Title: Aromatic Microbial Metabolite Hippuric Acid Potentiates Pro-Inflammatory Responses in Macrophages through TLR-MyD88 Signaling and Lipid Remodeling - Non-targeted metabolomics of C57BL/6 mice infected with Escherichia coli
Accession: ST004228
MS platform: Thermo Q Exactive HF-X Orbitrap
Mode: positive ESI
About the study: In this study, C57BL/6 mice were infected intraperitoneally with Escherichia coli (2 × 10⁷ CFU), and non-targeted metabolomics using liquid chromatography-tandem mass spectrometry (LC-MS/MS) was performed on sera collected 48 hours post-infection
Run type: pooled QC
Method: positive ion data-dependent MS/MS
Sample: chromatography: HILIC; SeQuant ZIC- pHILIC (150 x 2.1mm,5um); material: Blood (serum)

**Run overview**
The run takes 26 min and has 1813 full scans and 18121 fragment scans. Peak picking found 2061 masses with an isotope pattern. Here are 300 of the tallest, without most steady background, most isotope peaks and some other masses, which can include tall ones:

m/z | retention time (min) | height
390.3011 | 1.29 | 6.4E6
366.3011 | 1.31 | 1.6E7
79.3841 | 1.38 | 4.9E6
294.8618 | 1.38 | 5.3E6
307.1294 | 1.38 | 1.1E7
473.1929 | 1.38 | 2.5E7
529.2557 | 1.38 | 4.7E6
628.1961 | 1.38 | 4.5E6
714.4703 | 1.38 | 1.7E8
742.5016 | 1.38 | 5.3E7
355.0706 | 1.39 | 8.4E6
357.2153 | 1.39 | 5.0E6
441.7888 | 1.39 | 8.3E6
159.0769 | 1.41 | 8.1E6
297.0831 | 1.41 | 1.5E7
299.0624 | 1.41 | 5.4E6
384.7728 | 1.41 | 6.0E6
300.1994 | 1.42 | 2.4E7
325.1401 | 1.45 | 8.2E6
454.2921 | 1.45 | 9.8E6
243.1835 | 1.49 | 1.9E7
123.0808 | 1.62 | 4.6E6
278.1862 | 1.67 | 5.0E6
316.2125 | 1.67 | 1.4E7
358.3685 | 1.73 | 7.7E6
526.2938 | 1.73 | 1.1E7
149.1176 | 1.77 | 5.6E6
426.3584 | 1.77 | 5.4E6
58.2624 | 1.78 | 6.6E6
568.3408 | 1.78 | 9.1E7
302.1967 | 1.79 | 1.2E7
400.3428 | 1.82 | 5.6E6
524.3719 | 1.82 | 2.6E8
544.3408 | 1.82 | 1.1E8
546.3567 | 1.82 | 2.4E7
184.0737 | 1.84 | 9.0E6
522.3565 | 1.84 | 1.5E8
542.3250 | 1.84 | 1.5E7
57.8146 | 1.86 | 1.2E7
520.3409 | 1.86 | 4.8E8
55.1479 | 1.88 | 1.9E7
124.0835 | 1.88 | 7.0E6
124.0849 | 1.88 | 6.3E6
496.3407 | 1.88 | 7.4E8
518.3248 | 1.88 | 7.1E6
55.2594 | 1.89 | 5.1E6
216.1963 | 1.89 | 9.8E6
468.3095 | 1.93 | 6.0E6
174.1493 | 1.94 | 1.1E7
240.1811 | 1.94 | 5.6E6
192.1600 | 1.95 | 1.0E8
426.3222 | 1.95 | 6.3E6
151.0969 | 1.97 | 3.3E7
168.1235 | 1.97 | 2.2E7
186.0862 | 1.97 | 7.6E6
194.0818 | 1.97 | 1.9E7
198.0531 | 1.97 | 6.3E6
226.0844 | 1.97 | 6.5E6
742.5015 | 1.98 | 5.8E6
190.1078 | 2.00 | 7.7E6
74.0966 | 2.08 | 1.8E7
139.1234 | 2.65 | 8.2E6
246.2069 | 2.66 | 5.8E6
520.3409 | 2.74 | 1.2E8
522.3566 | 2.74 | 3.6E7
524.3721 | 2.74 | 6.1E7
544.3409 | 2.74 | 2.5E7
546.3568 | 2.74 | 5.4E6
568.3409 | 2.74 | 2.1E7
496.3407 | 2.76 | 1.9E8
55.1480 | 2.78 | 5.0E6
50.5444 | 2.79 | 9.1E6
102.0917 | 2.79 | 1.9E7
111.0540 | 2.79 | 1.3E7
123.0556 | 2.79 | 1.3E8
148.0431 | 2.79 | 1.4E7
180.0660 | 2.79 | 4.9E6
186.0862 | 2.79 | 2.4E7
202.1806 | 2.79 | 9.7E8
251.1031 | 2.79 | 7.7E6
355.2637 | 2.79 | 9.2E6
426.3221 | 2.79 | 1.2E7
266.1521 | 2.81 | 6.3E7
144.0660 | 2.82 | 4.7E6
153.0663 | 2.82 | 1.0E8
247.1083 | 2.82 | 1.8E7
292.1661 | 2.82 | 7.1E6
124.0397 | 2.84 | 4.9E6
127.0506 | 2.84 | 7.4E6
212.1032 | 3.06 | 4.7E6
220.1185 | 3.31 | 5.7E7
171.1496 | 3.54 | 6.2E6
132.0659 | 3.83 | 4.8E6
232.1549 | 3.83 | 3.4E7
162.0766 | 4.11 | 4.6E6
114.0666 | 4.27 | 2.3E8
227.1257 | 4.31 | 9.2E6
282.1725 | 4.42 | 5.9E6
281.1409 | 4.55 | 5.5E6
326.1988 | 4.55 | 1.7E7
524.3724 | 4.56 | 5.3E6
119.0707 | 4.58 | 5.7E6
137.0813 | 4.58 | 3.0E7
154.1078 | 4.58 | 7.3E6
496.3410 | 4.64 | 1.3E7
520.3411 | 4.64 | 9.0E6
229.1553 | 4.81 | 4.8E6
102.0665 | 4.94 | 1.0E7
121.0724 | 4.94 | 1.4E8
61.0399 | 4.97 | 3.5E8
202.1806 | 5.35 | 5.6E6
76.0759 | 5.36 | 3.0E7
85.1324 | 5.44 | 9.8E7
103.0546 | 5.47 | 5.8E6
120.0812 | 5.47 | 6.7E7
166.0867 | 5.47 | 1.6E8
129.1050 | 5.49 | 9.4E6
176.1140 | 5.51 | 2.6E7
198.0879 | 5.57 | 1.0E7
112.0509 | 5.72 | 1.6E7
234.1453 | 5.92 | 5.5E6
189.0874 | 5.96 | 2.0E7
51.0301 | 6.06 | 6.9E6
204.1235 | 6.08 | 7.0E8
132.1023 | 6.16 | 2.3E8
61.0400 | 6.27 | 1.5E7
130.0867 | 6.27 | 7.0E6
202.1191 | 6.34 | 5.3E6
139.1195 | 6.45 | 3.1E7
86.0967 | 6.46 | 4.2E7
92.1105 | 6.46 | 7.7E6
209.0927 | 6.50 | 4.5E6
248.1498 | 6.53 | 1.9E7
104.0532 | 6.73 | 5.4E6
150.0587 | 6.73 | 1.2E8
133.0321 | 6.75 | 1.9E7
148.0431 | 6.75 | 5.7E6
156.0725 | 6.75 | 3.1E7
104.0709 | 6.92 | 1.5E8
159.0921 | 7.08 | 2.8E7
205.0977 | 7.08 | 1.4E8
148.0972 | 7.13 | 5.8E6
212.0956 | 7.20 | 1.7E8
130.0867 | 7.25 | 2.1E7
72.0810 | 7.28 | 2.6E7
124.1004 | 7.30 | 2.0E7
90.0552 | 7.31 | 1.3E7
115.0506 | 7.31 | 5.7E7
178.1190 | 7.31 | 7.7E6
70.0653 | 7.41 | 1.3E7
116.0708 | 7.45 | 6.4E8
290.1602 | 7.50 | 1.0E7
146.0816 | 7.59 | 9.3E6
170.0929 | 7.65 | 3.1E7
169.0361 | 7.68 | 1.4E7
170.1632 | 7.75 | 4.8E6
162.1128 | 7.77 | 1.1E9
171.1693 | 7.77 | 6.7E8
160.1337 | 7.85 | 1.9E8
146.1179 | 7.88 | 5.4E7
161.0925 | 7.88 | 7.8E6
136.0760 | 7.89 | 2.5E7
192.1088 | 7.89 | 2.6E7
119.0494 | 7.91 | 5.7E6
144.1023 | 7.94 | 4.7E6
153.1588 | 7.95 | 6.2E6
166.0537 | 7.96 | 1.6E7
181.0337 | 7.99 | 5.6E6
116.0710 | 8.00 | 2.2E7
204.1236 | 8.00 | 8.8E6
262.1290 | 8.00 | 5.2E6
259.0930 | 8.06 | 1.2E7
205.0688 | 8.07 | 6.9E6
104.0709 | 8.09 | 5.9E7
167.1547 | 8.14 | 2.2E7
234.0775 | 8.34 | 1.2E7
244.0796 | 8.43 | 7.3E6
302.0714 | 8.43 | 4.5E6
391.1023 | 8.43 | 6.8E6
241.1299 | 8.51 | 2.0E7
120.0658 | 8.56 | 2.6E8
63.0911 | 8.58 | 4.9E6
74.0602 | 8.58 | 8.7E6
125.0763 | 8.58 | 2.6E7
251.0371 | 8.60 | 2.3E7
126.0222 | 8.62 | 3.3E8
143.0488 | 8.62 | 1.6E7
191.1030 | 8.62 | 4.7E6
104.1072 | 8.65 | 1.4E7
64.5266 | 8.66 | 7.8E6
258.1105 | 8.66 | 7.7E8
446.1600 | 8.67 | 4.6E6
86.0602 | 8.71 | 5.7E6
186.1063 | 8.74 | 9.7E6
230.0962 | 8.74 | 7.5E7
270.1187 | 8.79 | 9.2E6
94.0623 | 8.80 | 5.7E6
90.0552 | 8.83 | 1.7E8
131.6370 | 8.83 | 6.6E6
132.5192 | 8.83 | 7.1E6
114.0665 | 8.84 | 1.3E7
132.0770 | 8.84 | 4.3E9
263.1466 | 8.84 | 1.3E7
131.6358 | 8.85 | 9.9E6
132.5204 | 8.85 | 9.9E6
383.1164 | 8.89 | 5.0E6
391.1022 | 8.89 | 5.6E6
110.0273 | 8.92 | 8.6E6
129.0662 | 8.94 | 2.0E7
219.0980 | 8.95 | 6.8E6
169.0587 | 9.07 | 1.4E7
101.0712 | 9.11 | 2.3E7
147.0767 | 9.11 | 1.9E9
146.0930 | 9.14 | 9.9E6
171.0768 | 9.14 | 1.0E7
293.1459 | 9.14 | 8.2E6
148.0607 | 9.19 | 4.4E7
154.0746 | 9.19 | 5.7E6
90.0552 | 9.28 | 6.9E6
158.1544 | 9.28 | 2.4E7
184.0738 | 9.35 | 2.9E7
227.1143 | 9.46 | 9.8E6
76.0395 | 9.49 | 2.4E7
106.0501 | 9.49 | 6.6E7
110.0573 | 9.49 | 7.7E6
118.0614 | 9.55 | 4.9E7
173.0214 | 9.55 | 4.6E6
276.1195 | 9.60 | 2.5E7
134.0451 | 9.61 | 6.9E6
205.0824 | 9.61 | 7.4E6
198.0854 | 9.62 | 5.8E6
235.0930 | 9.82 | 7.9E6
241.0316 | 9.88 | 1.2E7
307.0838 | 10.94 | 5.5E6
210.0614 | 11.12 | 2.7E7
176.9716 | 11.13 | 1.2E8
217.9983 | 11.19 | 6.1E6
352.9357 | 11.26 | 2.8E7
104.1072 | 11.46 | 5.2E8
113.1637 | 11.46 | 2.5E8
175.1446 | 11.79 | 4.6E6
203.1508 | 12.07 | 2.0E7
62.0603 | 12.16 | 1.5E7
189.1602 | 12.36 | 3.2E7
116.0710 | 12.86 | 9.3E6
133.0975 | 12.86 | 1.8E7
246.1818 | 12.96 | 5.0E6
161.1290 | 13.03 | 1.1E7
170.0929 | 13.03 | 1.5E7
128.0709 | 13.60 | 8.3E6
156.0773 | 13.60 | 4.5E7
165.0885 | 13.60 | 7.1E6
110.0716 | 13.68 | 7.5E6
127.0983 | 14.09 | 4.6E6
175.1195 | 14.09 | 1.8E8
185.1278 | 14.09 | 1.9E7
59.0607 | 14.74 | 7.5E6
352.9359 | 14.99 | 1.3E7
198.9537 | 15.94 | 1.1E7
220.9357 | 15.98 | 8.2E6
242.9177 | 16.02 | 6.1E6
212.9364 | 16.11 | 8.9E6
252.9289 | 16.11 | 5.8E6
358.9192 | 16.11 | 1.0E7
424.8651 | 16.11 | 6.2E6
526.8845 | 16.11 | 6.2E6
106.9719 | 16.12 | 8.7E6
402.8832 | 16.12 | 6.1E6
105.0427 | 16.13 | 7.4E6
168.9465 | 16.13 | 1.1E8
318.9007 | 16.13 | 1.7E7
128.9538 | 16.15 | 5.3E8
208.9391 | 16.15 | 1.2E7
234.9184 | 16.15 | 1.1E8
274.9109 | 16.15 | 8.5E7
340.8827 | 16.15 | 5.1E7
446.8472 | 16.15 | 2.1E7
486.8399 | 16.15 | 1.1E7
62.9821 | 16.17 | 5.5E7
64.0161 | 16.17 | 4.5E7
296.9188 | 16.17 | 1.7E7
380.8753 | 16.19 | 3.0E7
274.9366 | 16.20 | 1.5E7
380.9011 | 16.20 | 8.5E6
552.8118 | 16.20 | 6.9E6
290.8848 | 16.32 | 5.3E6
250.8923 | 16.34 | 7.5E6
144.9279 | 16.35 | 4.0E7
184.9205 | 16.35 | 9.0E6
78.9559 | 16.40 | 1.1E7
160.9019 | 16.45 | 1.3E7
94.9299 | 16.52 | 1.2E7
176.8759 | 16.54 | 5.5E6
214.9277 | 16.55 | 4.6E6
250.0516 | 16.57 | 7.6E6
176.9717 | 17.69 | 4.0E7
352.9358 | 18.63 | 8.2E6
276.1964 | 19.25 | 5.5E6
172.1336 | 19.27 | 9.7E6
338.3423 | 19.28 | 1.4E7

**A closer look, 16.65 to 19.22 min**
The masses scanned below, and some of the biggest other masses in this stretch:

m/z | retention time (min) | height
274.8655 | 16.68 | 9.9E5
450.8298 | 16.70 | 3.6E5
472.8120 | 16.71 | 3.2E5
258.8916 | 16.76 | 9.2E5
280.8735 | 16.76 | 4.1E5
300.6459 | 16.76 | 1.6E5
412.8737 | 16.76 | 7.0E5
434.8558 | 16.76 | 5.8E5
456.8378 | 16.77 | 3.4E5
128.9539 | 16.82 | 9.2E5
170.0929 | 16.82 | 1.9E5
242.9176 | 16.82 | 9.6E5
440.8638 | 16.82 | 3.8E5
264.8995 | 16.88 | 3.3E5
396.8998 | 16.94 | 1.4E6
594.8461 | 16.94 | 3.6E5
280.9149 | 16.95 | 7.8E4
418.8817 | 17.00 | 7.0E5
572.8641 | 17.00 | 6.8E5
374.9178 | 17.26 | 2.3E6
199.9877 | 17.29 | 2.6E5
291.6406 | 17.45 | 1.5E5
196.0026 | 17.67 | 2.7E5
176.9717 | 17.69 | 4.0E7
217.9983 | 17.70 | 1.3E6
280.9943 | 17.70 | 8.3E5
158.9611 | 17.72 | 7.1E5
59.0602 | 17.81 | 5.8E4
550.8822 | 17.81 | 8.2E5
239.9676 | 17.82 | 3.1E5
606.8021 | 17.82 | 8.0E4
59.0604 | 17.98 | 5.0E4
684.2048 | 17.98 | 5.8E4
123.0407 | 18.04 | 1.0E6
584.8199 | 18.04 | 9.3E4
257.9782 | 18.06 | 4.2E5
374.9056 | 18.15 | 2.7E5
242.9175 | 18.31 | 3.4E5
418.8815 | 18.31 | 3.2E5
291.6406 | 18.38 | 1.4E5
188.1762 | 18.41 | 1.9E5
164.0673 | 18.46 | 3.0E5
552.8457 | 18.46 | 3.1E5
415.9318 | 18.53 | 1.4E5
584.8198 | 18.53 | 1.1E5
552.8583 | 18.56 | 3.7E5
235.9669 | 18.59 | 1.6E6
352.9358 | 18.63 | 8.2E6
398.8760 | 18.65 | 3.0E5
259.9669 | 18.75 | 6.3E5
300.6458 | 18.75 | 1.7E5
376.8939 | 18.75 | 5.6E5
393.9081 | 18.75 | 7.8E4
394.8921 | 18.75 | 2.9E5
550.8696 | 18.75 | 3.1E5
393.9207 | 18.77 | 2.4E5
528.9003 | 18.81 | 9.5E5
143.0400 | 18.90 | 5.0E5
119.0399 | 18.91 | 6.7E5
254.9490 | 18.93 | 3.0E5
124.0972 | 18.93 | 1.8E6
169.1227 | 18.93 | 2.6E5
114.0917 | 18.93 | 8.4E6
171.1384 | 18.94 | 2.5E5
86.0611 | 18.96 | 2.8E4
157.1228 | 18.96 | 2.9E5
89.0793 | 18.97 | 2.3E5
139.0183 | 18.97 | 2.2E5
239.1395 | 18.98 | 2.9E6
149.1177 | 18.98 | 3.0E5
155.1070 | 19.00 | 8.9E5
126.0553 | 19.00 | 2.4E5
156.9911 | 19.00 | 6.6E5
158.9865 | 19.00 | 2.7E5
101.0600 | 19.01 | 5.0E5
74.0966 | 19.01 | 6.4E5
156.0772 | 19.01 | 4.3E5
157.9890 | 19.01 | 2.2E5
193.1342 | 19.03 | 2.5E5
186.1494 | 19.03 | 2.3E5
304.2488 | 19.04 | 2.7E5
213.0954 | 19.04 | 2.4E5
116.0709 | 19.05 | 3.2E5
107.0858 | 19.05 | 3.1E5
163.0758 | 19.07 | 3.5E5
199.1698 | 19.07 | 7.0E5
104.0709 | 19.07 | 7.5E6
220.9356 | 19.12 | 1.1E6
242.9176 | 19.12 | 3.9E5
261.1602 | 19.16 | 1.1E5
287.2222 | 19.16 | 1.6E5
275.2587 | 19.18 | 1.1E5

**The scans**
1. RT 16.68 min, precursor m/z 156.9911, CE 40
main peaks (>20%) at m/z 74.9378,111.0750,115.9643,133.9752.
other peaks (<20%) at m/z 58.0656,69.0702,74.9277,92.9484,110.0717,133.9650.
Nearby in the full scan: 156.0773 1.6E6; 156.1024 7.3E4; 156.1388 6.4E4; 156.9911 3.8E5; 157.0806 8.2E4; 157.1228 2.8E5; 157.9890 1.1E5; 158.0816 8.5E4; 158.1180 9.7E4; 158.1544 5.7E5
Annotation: Likely inorganic or metal-containing ion. Confidence 0.80. The spectrum may be mixed.

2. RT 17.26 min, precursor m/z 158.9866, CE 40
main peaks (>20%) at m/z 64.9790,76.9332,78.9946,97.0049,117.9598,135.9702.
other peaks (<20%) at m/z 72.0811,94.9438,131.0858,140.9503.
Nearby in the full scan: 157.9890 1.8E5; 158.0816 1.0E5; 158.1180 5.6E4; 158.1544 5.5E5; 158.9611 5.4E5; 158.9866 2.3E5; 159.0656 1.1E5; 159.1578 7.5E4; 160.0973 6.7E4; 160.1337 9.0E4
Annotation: Likely inorganic or metal-containing ion. Confidence 0.80. The spectrum may be mixed.

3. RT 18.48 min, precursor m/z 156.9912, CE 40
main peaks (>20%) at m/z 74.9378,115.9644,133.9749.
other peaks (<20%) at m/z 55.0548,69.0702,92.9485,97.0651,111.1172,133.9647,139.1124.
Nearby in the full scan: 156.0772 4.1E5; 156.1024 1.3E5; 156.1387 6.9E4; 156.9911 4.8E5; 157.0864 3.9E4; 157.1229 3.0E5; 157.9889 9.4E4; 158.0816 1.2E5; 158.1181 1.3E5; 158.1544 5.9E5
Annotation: Likely inorganic or metal-containing ion. Confidence 0.80.

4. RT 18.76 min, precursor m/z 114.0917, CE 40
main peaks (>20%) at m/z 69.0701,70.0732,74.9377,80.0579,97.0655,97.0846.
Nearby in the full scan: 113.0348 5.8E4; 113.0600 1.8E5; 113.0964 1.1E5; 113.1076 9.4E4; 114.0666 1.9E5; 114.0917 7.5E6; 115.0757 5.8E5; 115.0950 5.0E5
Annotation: Composition C6H12NO+; not identified further. Confidence 1.00.
Annotated peaks: m/z 97.0655 C6H9O+ (loss of NH3) | m/z 69.0701 C5H9+ (loss of CH3NO)

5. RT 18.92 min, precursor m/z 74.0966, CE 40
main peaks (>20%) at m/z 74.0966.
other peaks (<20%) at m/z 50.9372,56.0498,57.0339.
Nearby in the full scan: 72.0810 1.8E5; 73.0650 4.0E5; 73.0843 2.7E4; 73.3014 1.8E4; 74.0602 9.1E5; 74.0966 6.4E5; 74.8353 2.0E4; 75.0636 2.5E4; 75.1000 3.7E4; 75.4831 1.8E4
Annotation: Composition C4H12N+; not identified further. Possibly formed in the source. The spectrum may be mixed.

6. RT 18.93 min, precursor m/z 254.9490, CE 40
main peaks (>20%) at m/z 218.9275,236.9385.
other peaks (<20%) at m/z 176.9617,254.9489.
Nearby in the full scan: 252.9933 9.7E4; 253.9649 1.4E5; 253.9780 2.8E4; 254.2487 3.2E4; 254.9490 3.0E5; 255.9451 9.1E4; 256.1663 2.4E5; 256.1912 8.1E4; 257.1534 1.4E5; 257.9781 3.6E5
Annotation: Likely inorganic or metal-containing ion. Confidence 0.80.

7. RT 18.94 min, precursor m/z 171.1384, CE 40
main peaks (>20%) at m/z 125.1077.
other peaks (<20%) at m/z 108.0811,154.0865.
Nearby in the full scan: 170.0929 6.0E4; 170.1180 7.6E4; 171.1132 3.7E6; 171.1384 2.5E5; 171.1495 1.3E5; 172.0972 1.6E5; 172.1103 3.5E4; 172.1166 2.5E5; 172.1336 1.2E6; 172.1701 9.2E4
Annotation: Ion formula probably C10H19O2+. The spectrum may be mixed.

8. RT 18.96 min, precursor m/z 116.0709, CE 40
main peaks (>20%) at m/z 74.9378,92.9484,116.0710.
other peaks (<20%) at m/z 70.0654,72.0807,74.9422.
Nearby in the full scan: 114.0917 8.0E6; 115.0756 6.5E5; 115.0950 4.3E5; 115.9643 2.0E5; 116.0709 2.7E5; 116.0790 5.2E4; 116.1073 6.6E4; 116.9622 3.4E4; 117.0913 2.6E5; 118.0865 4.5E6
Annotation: Likely formula C5H9NO2 ([M+H]+, ion C5H10NO2+). Some main peaks are unassigned, so the spectrum may be mixed. The spectrum may be mixed.

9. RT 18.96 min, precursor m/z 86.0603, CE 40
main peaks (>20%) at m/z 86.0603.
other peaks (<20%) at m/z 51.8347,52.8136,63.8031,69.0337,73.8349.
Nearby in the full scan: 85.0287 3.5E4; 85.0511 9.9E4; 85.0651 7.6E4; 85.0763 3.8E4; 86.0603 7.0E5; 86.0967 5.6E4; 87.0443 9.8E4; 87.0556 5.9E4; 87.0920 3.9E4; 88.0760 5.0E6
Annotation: Composition C4H8NO+; not identified further. A better scan would help confirm this. Confidence 0.98.
Annotated peaks: m/z 86.0603 C4H8NO+ precursor | m/z 69.0337 C4H5O+ (loss of NH3)

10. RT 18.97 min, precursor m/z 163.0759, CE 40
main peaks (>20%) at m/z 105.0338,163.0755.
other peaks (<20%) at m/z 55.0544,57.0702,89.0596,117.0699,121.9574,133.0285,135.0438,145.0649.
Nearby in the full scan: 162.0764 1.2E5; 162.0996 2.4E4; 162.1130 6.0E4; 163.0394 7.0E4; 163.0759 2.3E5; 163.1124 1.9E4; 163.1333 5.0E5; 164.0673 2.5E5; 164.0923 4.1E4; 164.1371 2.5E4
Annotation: [M+H]+ of C10H10O2, probably Allyl benzoate, C=CCOC(=O)c1ccccc1. Confidence 0.73. Class: Benzene and substituted derivatives. The spectrum may be mixed.
Annotated peaks: m/z 163.0755 C10H11O2+ precursor | m/z 145.0649 C10H9O+ (loss of H2O) | m/z 135.0438 C8H7O2+ (loss of C2H4) | m/z 133.0285 C8H5O2+ (loss of C2H6) | m/z 117.0699 C9H9+ (loss of CH2O2) | m/z 105.0338 C7H5O+ benzoyl | m/z 55.0544 C4H7+
Candidates for C10H10O2 [M+H]+, with the chance of each: Allyl benzoate, C=CCOC(=O)c1ccccc1 0.73 | Benzoylacetone, CC(=O)CC(=O)c1ccccc1 0.04 | other 0.23

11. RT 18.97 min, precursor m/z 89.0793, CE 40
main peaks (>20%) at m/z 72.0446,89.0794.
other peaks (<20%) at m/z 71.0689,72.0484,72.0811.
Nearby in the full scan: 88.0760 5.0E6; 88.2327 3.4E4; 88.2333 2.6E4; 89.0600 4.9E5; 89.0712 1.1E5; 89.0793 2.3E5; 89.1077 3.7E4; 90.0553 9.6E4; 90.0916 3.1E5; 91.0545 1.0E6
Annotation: Likely formula C4H9NO ([M+H]+, ion C4H10NO+). What was isolated is the M+1 isotope of that ion. Confidence 0.93. The spectrum may be mixed.

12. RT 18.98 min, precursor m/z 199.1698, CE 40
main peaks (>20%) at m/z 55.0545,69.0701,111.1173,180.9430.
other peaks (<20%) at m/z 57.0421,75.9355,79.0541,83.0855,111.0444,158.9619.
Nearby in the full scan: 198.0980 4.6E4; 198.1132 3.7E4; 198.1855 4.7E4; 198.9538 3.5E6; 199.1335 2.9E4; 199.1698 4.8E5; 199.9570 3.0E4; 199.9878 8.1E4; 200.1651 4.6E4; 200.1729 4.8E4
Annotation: Composition C12H23O2+; not identified further. Confidence 0.97. The spectrum may be mixed.
Annotated peaks: m/z 111.1173 C8H15+ (loss of C4H8O2) | m/z 83.0855 C6H11+ | m/z 79.0541 C6H7+ | m/z 69.0701 C5H9+ | m/z 55.0545 C4H7+

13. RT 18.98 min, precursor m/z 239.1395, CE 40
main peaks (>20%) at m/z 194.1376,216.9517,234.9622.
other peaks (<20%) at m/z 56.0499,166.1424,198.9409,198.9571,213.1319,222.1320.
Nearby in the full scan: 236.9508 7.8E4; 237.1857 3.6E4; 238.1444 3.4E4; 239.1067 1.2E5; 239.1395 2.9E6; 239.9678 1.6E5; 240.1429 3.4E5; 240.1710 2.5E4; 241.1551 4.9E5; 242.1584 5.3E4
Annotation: Ion formula probably C12H19N2O3+. The call may need more than this one scan. Some main peaks are unassigned, so the spectrum may be mixed.

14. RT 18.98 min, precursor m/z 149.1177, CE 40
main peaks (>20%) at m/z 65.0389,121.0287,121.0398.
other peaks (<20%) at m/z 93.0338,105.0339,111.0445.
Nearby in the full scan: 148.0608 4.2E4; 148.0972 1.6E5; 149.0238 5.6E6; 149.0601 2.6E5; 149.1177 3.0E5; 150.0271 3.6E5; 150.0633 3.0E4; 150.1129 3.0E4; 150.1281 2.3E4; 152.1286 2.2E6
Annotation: Ion formula probably C7H17O3+. The spectrum may be mixed.

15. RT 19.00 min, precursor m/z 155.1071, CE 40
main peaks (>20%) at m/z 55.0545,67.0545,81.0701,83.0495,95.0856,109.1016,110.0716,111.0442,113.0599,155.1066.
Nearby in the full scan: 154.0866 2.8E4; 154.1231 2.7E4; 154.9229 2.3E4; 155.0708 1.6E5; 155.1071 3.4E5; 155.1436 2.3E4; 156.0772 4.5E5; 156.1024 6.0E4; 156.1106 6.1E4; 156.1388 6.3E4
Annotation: Likely formula C9H14O2 ([M+H]+, ion C9H15O2+). Confidence 0.80.
Annotated peaks: m/z 155.1066 C9H15O2+ precursor | m/z 113.0599 C6H9O2+ (loss of C3H6) | m/z 111.0442 C6H7O2+ (loss of C3H8) | m/z 109.1016 C8H13+ (loss of CH2O2) | m/z 95.0856 C7H11+ (loss of C2H4O2) | m/z 83.0495 C5H7O+ (loss of C4H8O) | m/z 81.0701 C6H9+ (loss of C3H6O2) | m/z 67.0545 C5H7+ (loss of C4H8O2) | m/z 55.0545 C4H7+

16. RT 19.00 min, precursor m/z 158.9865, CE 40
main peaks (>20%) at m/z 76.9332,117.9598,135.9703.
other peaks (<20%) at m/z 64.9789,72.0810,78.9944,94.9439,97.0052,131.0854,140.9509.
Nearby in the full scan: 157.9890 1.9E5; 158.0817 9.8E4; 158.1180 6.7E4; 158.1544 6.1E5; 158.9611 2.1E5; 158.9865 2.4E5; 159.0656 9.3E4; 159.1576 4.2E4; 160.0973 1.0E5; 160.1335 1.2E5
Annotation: Likely inorganic or metal-containing ion. Confidence 0.80. The spectrum may be mixed.

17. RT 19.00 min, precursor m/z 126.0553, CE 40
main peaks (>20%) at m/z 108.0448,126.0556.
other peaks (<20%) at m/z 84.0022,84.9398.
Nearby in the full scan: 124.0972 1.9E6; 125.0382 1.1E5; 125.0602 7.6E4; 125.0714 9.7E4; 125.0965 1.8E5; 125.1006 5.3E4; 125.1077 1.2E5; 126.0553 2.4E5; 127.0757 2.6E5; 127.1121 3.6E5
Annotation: Composition C6H8NO2+; not identified further.

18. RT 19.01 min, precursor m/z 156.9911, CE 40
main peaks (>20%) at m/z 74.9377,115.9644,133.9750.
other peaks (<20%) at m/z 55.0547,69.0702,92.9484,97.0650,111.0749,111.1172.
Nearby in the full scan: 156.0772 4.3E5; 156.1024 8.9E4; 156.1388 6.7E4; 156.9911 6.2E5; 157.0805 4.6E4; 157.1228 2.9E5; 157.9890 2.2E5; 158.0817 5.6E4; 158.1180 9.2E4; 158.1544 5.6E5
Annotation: Likely inorganic or metal-containing ion. Confidence 0.80.

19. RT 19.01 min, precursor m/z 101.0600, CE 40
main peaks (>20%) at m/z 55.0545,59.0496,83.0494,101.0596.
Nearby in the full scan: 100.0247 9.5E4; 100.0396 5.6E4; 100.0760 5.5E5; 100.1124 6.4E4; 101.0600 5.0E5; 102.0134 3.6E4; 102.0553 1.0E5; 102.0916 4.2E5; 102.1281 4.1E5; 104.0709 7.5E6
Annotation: Likely formula C5H8O2 ([M+H]+, ion C5H9O2+). Confidence 0.96.
Annotated peaks: m/z 101.0596 C5H9O2+ precursor | m/z 83.0494 C5H7O+ (loss of H2O) | m/z 59.0496 C3H7O+ (loss of C2H2O) | m/z 55.0545 C4H7+ (loss of CH2O2)
Candidates for C5H8O2 [M+H]+, with the chance of each: 5-valerolactone, O=C1CCCCO1 0.24 | pent-2-enoic acid, CCC=CC(=O)O 0.09 | 4-ethyloxetan-2-one, CCC1CC(=O)O1 0.05 | other 0.62

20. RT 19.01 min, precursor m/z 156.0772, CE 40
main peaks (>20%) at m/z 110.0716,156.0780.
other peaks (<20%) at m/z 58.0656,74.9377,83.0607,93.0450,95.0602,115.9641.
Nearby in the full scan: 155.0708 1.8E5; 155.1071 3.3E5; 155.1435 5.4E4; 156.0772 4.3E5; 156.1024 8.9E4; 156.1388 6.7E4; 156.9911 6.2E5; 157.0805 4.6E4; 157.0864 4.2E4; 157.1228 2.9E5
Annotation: Tentative: histidine (C6H9N3O2, [M+H]+), NC(Cc1cnc[nH]1)C(=O)O, or a close isomer.
Annotated peaks: m/z 156.0780 C6H10N3O2+ precursor | m/z 110.0716 C5H8N3+ (loss of CH2O2) | m/z 95.0602 C5H7N2+ (loss of CH3NO2) | m/z 93.0450 C5H5N2+ (loss of CH5NO2) | m/z 83.0607 C4H7N2+ (loss of C2H3NO2)

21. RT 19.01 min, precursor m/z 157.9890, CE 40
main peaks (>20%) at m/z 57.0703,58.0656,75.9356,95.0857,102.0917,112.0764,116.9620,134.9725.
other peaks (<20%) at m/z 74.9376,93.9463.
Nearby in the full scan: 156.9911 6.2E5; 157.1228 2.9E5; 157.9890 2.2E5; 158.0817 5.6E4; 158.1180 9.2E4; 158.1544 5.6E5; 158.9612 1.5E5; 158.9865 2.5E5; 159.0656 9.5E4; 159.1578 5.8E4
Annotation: No confident formula. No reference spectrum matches. The spectrum may be mixed.

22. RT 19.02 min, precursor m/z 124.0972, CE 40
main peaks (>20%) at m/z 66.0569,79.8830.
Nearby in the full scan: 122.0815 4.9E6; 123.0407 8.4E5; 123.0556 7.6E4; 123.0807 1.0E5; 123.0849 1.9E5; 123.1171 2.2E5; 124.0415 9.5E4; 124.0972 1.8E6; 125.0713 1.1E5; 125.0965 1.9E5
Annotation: Ion formula probably C4H14NO3+. This ion alone may not settle the call.

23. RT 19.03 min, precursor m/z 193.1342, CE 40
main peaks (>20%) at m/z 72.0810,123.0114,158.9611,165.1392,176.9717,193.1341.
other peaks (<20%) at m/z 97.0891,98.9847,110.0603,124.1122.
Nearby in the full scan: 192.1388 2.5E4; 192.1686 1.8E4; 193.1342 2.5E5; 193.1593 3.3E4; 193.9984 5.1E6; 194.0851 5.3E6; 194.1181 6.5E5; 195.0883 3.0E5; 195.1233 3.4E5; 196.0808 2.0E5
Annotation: Composition C11H17N2O+; not identified further.

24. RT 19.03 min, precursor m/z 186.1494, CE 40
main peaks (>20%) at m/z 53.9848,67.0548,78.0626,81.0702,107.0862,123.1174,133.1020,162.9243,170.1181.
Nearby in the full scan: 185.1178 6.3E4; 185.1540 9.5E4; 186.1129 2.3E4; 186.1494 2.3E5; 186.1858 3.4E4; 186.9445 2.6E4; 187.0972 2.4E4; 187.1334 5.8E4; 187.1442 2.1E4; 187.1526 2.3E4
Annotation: Composition C10H20NO2+; not identified further. Confidence 0.99.
Annotated peaks: m/z 170.1181 C9H16NO2+ (loss of CH4) | m/z 133.1020 C10H13+ (loss of 2 H2O + NH3) | m/z 123.1174 C9H15+ (loss of CH5NO2) | m/z 107.0862 C8H11+ | m/z 81.0702 C6H9+ | m/z 67.0548 C5H7+

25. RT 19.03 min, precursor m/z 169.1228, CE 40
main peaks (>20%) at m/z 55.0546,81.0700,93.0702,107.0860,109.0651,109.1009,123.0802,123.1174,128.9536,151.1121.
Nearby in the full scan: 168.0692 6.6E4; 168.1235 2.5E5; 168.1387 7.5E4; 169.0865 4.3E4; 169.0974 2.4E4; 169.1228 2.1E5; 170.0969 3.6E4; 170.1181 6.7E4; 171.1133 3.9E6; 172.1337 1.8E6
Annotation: Likely formula C10H16O2 ([M+H]+, ion C10H17O2+). Confidence 0.92.
Annotated peaks: m/z 151.1121 C10H15O+ (loss of H2O) | m/z 123.1174 C9H15+ (loss of CH2O2) | m/z 123.0802 C8H11O+ (loss of C2H6O) | m/z 109.1009 C8H13+ (loss of C2H4O2) | m/z 109.0651 C7H9O+ (loss of C3H8O) | m/z 107.0860 C8H11+ (loss of C2H6O2) | m/z 93.0702 C7H9+ (loss of C3H8O2) | m/z 81.0700 C6H9+ (loss of C4H8O2) | m/z 55.0546 C4H7+

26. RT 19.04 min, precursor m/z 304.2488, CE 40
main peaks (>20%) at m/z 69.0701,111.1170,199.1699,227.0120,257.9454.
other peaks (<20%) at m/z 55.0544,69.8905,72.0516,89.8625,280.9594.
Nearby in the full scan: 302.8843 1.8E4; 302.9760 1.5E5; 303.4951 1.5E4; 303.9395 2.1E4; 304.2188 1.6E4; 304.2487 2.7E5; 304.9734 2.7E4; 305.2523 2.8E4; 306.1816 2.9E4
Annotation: [M+NH4]+ of C16H30O4, probably 2,2,4-Trimethyl-1,3-pentadienol diisobutyrate, CC(C)C(=O)OCC(C)(C)C(OC(=O)C(C)C)C(C)C. Confidence 0.85. Class: Carboxylic acids and derivatives. A better scan would help confirm this.
Annotated peaks: m/z 199.1699 C12H23O2+ | m/z 111.1170 C8H15+ | m/z 69.0701 C5H9+ | m/z 55.0544 C4H7+
Candidates for C16H30O4 [M+NH4]+, with the chance of each: 2,2,4-Trimethyl-1,3-pentadienol diisobutyrate, CC(C)C(=O)OCC(C)(C)C(OC(=O)C(C)C)C(C)C 0.85 | other 0.15

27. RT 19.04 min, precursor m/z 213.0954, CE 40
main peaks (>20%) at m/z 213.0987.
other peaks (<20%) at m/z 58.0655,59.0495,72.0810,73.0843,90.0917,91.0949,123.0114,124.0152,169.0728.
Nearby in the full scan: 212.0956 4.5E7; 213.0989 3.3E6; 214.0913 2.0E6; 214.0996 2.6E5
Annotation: Small ions: 90.0917 C4H12NO+, 59.0495 C3H7O+, 58.0655 C3H8N+. No confident formula. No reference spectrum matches. The spectrum may be mixed.

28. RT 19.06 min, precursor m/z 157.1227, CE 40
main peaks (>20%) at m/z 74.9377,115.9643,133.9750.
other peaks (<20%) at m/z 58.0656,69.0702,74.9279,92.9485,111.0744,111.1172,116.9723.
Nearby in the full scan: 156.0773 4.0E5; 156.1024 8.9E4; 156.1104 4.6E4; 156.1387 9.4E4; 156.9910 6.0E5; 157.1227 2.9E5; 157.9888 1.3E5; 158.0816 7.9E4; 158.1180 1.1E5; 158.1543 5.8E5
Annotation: Small ions: 111.1172 C8H15+, 69.0702 C5H9+. No confident formula. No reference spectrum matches. The spectrum may be mixed.

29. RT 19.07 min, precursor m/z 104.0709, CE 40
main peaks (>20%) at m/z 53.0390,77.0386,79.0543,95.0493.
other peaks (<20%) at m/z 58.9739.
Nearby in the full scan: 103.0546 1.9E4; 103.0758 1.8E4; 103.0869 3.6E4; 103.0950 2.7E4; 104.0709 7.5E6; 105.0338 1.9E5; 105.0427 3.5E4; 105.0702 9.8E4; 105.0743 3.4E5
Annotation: Ion formula probably C4H10NO2+. Some main peaks are unassigned, so the spectrum may be mixed.

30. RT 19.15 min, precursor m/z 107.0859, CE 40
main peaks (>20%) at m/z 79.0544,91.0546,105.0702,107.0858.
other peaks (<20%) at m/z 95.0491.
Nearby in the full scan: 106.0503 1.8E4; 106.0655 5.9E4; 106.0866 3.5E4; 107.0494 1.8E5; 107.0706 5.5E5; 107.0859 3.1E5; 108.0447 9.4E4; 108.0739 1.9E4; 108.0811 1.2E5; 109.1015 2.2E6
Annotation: Composition C8H11+; not identified further. Confidence 1.00.
Annotated peaks: m/z 107.0858 C8H11+ precursor | m/z 91.0546 C7H7+ (loss of CH4) | m/z 79.0544 C6H7+ (loss of C2H4)
Candidates for C8H12O [M+H-H2O]+, with the chance of each: 2,5-dimethylcyclohexa-2,4-dien-1-ol, CC1=CC=C(C)C(O)C1 0.07 | 1,5-dimethylcyclohexa-2,4-dien-1-ol, CC1=CC=CC(C)(O)C1 0.06 | 1,4-dimethylcyclohexa-2,4-dien-1-ol, CC1=CCC(C)(O)C=C1 0.05 | other 0.82

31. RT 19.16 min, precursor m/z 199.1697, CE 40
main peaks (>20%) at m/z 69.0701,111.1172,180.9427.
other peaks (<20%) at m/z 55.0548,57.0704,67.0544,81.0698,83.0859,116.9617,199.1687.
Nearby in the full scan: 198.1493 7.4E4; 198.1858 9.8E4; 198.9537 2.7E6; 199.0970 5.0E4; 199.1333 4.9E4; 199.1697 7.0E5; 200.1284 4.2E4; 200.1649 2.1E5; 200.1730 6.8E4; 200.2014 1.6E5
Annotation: Likely formula C12H22O2 ([M+H]+, ion C12H23O2+). Confidence 0.87. The spectrum may be mixed.
Annotated peaks: m/z 199.1687 C12H23O2+ precursor | m/z 111.1172 C8H15+ (loss of C4H8O2) | m/z 83.0859 C6H11+ | m/z 81.0698 C6H9+ | m/z 69.0701 C5H9+ | m/z 67.0544 C5H7+ | m/z 57.0704 C4H9+ | m/z 55.0548 C4H7+

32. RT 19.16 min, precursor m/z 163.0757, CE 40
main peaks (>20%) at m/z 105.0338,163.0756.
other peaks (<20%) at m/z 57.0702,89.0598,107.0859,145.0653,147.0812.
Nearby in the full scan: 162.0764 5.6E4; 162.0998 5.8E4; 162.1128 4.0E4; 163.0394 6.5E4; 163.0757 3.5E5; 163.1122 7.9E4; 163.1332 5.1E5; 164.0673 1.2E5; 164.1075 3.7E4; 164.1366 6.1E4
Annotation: Composition C10H11O2+; not identified further. Confidence 1.00.
Annotated peaks: m/z 163.0756 C10H11O2+ precursor | m/z 145.0653 C10H9O+ (loss of H2O) | m/z 107.0859 C8H11+ (loss of C2O2) | m/z 105.0338 C7H5O+ (loss of C3H6O)
Candidates for C10H10O2 [M+H]+, with the chance of each: Allyl benzoate, C=CCOC(=O)c1ccccc1 0.20 | Benzoylacetone, CC(=O)CC(=O)c1ccccc1 0.10 | cyclopropyl benzoate, O=C(OC1CC1)c1ccccc1 0.06 | other 0.64

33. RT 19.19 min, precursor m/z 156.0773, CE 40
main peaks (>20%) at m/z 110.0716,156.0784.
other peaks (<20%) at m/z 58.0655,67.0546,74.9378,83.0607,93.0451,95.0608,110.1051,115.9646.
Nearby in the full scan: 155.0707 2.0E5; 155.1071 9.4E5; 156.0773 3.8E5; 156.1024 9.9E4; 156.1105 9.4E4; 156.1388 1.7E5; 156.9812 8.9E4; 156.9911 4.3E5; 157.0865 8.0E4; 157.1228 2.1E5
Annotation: Tentatively histidine, NC(Cc1c[nH]cn1)C(=O)O (C6H9N3O2, [M+H]+). Confidence 0.53. Class: Carboxylic acids and derivatives. The spectrum may be mixed.
Annotated peaks: m/z 156.0784 C6H10N3O2+ precursor | m/z 110.0716 C5H8N3+ (loss of CH2O2) | m/z 95.0608 C5H7N2+ (loss of CH3NO2) | m/z 93.0451 C5H5N2+ (loss of CH5NO2) | m/z 83.0607 C4H7N2+ (loss of C2H3NO2) | m/z 67.0546 C5H7+ (loss of CH3N3O2) | m/z 58.0655 C3H8N+ (loss of C3H2N2O2)
Candidates for C6H9N3O2 [M+H]+, with the chance of each: histidine, NC(Cc1c[nH]cn1)C(=O)O 0.53 | other 0.47

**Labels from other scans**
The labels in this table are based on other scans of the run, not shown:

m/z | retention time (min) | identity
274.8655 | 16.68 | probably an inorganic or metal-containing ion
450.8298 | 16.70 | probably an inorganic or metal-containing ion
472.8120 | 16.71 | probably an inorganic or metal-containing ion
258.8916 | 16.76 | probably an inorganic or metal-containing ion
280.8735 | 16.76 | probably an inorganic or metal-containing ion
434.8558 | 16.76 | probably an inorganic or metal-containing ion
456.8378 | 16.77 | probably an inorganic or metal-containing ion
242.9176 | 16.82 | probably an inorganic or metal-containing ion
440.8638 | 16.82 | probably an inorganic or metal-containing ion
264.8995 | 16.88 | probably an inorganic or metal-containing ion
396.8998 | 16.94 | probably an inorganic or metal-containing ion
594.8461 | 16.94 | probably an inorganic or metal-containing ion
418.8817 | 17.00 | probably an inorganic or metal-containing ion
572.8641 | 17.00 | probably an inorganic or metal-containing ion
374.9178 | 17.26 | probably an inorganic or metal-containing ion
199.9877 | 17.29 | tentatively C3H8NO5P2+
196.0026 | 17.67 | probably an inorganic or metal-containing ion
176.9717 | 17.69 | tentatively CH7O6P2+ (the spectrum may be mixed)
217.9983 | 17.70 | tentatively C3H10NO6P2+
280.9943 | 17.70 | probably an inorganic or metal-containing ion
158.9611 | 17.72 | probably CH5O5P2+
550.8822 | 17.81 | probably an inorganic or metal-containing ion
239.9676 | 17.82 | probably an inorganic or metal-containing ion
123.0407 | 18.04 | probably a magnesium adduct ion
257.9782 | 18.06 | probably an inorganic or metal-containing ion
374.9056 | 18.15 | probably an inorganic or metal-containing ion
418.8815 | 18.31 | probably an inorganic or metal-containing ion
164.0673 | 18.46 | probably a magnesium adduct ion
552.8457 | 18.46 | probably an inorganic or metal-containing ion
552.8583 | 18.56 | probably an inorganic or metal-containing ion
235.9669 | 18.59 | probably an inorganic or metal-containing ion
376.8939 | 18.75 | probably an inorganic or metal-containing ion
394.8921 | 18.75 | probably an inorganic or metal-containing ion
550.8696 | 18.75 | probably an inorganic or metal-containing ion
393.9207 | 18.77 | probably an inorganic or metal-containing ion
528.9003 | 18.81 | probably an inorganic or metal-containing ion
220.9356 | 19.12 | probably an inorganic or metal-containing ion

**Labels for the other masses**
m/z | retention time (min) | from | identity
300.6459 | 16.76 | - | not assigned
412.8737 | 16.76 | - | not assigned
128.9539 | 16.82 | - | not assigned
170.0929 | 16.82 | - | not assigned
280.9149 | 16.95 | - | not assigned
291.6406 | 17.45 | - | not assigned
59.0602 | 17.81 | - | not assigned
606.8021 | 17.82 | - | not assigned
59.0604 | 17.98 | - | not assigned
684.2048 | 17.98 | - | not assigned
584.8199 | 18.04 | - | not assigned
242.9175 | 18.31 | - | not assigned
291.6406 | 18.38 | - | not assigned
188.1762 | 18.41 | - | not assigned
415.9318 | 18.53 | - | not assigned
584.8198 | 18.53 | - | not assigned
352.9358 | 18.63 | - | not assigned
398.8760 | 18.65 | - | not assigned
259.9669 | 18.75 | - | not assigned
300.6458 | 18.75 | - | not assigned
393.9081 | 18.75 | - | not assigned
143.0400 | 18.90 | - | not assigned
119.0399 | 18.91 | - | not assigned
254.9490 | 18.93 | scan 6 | probably an inorganic or metal-containing ion
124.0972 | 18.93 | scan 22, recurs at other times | tentatively C4H14NO3+ (perhaps background, or a peak's tail)
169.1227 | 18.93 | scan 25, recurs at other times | probably C10H16O2 [M+H]+ (perhaps background, or a peak's tail)
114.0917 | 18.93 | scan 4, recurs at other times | C6H12NO+ (perhaps background, or a peak's tail)
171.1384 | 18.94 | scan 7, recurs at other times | tentatively C10H19O2+ (the spectrum may be mixed) (perhaps background, or a peak's tail)
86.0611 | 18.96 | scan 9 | probably C4H8NO+
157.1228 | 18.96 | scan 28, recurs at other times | not assigned (perhaps background, or a peak's tail)
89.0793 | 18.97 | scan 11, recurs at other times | perhaps an isotope peak of C4H10NO+ (perhaps background, or a peak's tail)
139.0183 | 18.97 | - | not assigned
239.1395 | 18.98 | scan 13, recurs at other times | tentatively C12H19N2O3+ (the spectrum may be mixed) (perhaps background, or a peak's tail)
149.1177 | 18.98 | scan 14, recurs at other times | tentatively C7H17O3+ (the spectrum may be mixed) (perhaps background, or a peak's tail)
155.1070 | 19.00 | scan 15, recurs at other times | probably C9H14O2 [M+H]+ (perhaps background, or a peak's tail)
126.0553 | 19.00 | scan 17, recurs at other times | probably C6H8NO2+ (perhaps background, or a peak's tail)
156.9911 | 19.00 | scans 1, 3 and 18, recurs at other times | probably an inorganic or metal-containing ion (perhaps background, or a peak's tail)
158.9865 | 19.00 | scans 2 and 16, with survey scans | probably an isotope peak of 156.9911
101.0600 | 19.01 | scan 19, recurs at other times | probably C5H8O2 [M+H]+ (perhaps background, or a peak's tail)
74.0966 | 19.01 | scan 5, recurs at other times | probably C4H12N+ (the spectrum may be mixed) (perhaps background, or a peak's tail)
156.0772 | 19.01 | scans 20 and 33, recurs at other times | tentatively histidine or an isomer, C6H9N3O2 [M+H]+ (perhaps background, or a peak's tail)
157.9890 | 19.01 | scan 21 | not assigned
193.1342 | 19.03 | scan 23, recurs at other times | probably C11H17N2O+ (perhaps background, or a peak's tail)
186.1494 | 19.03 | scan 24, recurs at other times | C10H20NO2+ (perhaps background, or a peak's tail)
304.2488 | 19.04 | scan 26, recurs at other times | likely 2,2,4-Trimethyl-1,3-pentadienol diisobutyrate, C16H30O4 [M+NH4]+, usually a lab contaminant (perhaps background, or a peak's tail)
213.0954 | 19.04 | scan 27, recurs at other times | not assigned (perhaps background, or a peak's tail)
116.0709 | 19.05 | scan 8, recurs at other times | probably C5H9NO2 [M+H]+ (the spectrum may be mixed) (perhaps background, or a peak's tail)
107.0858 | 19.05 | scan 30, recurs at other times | C8H11+ (perhaps background, or a peak's tail)
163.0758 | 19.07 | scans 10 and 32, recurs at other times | likely Allyl benzoate, C10H10O2 [M+H]+ (the spectrum may be mixed) (perhaps background, or a peak's tail)
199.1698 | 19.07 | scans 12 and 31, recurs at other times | probably C12H22O2 [M+H]+ (the spectrum may be mixed) (perhaps background, or a peak's tail)
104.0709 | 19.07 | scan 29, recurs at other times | tentatively C4H10NO2+ (the spectrum may be mixed) (perhaps background, or a peak's tail)
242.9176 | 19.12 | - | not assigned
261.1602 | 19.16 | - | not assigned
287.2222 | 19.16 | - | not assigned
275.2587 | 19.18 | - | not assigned